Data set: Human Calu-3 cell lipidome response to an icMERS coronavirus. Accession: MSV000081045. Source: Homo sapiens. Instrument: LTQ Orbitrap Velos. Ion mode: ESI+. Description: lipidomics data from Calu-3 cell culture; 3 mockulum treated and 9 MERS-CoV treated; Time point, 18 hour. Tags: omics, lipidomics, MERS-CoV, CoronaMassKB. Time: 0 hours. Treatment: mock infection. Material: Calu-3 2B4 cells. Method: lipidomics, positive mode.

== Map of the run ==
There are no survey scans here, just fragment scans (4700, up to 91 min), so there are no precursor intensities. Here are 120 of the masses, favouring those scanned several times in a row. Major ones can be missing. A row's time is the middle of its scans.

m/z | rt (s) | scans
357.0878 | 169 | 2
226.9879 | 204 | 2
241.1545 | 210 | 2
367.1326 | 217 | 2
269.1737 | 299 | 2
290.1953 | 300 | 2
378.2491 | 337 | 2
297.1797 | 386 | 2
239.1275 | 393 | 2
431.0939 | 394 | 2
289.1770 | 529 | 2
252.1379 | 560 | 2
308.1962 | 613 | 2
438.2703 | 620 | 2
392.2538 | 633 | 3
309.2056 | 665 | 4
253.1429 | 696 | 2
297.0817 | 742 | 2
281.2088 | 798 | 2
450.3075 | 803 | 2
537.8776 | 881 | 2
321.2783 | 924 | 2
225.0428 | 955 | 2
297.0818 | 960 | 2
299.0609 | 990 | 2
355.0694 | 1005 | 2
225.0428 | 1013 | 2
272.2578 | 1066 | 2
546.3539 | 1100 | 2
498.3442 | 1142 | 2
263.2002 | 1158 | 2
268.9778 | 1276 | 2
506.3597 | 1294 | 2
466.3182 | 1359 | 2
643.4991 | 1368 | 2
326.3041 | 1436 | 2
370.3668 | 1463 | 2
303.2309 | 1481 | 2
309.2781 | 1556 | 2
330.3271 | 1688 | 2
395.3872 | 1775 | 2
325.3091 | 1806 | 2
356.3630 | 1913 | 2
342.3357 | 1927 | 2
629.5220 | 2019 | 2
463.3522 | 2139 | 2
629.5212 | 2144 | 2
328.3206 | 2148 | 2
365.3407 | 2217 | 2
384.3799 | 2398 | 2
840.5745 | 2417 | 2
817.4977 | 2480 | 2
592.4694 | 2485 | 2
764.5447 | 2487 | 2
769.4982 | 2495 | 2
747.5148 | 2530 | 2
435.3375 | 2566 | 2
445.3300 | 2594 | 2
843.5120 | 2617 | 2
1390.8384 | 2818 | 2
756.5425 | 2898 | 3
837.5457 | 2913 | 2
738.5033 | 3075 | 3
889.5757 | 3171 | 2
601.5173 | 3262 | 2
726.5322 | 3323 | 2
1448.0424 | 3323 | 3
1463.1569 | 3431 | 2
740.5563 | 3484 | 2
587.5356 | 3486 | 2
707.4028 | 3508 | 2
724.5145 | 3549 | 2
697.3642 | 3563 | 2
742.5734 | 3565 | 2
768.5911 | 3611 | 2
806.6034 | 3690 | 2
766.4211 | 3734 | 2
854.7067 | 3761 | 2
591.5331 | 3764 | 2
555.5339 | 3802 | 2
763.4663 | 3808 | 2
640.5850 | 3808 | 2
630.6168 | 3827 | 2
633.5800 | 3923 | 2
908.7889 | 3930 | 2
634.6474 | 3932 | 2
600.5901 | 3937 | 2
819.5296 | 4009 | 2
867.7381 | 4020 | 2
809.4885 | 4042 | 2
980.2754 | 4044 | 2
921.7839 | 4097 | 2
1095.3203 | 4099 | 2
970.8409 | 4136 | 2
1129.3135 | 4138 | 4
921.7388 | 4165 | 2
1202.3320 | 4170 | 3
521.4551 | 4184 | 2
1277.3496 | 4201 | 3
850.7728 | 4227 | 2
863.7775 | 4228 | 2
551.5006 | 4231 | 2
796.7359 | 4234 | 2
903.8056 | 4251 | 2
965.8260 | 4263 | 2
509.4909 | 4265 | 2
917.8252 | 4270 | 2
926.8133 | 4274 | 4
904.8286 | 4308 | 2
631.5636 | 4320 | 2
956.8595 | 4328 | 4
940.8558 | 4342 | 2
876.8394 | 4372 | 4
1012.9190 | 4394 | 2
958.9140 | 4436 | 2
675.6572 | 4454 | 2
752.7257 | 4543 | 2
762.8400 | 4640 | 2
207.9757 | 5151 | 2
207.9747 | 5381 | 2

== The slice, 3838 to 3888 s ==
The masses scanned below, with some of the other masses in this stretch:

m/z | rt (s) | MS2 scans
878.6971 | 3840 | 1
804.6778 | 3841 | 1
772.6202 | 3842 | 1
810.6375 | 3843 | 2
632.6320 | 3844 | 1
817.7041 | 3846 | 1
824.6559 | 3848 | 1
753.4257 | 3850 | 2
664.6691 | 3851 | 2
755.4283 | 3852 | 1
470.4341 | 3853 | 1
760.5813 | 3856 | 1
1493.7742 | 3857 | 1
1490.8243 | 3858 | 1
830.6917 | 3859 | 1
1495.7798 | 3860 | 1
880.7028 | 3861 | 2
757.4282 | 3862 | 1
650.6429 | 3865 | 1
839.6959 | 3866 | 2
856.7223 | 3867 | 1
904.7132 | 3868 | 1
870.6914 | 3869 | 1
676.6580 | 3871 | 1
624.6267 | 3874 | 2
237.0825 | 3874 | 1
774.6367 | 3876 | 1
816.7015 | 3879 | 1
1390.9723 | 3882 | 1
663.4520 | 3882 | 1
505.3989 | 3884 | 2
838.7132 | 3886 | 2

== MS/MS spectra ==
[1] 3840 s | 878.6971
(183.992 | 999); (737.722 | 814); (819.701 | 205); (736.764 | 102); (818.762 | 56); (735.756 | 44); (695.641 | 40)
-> Ion formula probably C52H97NO7P+. This ion alone may not settle the call. (p = 0.90).
Peak formulas, by exact mass:
  819.701 C51H96O5P+ (loss of CHNO2)
  183.992 C7H5O4P+•

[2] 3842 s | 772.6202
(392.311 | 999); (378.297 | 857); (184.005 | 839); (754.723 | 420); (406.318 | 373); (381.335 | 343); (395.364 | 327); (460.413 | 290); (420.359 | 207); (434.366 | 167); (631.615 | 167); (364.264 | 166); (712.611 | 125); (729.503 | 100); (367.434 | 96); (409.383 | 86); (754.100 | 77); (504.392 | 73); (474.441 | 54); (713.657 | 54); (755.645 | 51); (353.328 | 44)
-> Ion formula probably C44H87NO7P+. This scan alone may not settle the call.

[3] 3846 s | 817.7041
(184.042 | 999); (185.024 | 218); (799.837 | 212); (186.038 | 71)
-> Ion formula probably C47H96N2O6P+. The selected precursor is its M+2 isotope peak.

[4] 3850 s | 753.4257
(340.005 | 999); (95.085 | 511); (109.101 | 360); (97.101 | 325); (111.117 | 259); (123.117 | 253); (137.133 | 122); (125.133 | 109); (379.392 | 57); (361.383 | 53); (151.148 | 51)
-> Fragments with one fitting formula: 151.148 C11H19+, 137.133 C10H17+, 125.133 C9H17+, 123.117 C9H15+, 111.117 C8H15+, 109.101 C8H13+, 97.101 C7H13+, 95.085 C7H11+. Formula: undetermined. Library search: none.

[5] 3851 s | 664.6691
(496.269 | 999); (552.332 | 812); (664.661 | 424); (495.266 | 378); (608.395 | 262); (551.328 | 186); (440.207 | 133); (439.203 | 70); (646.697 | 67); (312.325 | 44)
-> Reads as inorganic or metal-containing ion. This scan alone may not settle the call. (p = 0.78)

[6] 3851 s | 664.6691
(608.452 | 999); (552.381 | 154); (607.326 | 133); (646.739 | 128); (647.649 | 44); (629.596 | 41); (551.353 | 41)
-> Reads as inorganic or metal-containing ion. This scan alone may not settle the call. (p = 0.78)

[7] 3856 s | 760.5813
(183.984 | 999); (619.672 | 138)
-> Ion formula probably C42H83NO8P+. This scan alone may not settle the call. Much of the strong signal is not assigned to this ion.

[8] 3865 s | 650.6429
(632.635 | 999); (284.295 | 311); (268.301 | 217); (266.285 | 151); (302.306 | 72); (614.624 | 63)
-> Tentatively the lipid Cer 42:1;O2 (C42H83NO3, [M+H]+). (p = 0.67).
Peak formulas, by exact mass:
  632.635 C42H82NO2+ (loss of H2O)
  614.624 C42H80NO+ (loss of 2 H2O)
  302.306 C18H40NO2+
  284.295 C18H38NO+
  268.301 C18H38N+
  266.285 C18H36N+

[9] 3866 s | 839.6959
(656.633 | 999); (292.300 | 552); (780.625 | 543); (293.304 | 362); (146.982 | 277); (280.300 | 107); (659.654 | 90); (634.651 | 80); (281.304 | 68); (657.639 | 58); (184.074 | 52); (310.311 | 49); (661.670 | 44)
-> Tentatively the lipid SM 42:0;O2 (C47H97N2O6P, [M+Na]+). (p = 0.59).
Peak formulas, by exact mass:
  780.625 C44H88NNaO6P+ (loss of C3H9N)
  634.651 C42H84NO2+
  310.311 C20H40NO+
  292.300 C20H38N+
  280.300 C19H38N+
  146.982 C2H5NaO4P+

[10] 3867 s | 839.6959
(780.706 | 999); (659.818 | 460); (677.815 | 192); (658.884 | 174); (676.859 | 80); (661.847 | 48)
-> Ion formula probably C47H97N2NaO6P+. This scan alone may not settle the call.

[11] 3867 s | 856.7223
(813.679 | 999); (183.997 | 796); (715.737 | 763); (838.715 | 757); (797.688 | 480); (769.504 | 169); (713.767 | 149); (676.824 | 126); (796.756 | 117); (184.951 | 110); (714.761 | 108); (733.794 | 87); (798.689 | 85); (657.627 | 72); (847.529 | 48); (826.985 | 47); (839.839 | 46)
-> Tentatively the lipid HexCer 44:0;O4 (C50H99NO10, [M+H-H2O]+).

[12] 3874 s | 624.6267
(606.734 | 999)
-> The ion is C40H82NO3+. This scan alone may not settle the call. Much of the strong signal is not assigned to this ion.

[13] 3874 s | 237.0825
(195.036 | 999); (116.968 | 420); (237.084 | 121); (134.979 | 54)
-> Reads as inorganic or metal-containing ion. (p = 0.93)

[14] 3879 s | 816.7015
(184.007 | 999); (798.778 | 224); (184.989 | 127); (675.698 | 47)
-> Ion formula probably C47H96N2O6P+. The selected precursor is its M+1 isotope peak.

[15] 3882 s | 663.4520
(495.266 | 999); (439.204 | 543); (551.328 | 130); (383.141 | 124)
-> [M+H]+ of C42H63O4P; probably Tris(2,4-di-tert-butylphenyl)phosphate, CC(C)(C)c1ccc(OP(=O)(Oc2ccc(C(C)(C)C)cc2C(C)(C)C)Oc2ccc(C(C)(C)C)cc2C(C)(C)C)c(C(C)(C)C)c1 or a near isomer. (p = 0.83).
Peak formulas, by exact mass:
  551.328 C34H48O4P+
  495.266 C30H40O4P+
  439.204 C26H32O4P+
  383.141 C22H24O4P+
Structure candidates for C42H63O4P [M+H]+, most likely first:
  43% Tris(2,4-di-tert-butylphenyl)phosphate, CC(C)(C)c1ccc(OP(=O)(Oc2ccc(C(C)(C)C)cc2C(C)(C)C)Oc2ccc(C(C)(C)C)cc2C(C)(C)C)c(C(C)(C)C)c1
  3% tris(3,5-ditert-butylphenyl) phosphate, CC(C)(C)c1cc(OP(=O)(Oc2cc(C(C)(C)C)cc(C(C)(C)C)c2)Oc2cc(C(C)(C)C)cc(C(C)(C)C)c2)cc(C(C)(C)C)c1
  54% none of these

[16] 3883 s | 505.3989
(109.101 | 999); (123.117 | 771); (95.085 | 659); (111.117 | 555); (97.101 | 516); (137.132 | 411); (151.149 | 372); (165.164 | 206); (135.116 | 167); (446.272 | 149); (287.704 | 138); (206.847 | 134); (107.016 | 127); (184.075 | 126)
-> Ion formula probably C30H53N2O4+. This scan alone may not settle the call. (p = 0.79).
Peak formulas, by exact mass:
  184.075 C12H10NO+
  165.164 C12H21+
  151.149 C11H19+
  137.132 C10H17+
  135.116 C10H15+
  123.117 C9H15+
  111.117 C8H15+
  109.101 C8H13+
  97.101 C7H13+
  95.085 C7H11+

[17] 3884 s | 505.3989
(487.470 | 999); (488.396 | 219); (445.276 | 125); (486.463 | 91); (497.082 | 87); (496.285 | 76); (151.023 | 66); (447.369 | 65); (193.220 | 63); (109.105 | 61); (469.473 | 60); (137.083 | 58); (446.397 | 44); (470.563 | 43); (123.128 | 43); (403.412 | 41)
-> Ion formula probably C30H53N2O4+. This scan alone may not settle the call.

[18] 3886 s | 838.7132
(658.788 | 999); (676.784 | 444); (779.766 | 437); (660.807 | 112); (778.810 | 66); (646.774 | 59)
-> The ion is C50H96NO8+. This scan alone may not settle the call. Much of the strong signal is not assigned to this ion.

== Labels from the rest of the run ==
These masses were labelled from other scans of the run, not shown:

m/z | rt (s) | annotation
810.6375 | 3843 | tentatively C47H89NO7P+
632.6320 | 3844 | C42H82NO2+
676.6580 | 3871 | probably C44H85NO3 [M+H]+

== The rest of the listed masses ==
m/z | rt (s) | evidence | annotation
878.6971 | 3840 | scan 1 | tentatively C52H97NO7P+
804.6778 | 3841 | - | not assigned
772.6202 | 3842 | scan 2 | tentatively C44H87NO7P+
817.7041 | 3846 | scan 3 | perhaps an isotope peak of C47H96N2O6P+
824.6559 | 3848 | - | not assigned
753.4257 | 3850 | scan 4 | not assigned
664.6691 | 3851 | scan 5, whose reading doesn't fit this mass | not assigned
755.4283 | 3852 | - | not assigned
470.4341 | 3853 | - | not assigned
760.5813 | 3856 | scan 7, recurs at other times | tentatively C42H83NO8P+ (the spectrum may be mixed) (perhaps background, or a peak's tail)
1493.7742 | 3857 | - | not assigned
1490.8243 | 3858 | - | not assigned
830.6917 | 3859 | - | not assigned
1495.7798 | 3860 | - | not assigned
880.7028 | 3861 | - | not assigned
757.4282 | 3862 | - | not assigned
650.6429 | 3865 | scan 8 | tentatively Cer 42:1;O2, C42H83NO3 [M+H]+
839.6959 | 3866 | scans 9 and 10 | tentatively SM 42:0;O2, C47H97N2O6P [M+Na]+
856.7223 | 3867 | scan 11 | tentatively HexCer 44:0;O4, C50H99NO10 [M+H-H2O]+
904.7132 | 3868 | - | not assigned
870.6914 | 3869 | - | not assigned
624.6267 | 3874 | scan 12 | probably C40H82NO3+ (the spectrum may be mixed)
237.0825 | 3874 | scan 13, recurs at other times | probably an inorganic or metal-containing ion (perhaps background, or a peak's tail)
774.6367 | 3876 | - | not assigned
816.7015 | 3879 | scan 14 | perhaps an isotope peak of C47H96N2O6P+
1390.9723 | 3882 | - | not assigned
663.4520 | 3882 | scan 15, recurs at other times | likely Tris(2,4-di-tert-butylphenyl)phosphate or an isomer, C42H63O4P [M+H]+, usually a lab contaminant (perhaps background, or a peak's tail)
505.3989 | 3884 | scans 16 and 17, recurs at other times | tentatively C30H53N2O4+ (perhaps background, or a peak's tail)
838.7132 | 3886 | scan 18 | probably C50H96NO8+ (the spectrum may be mixed)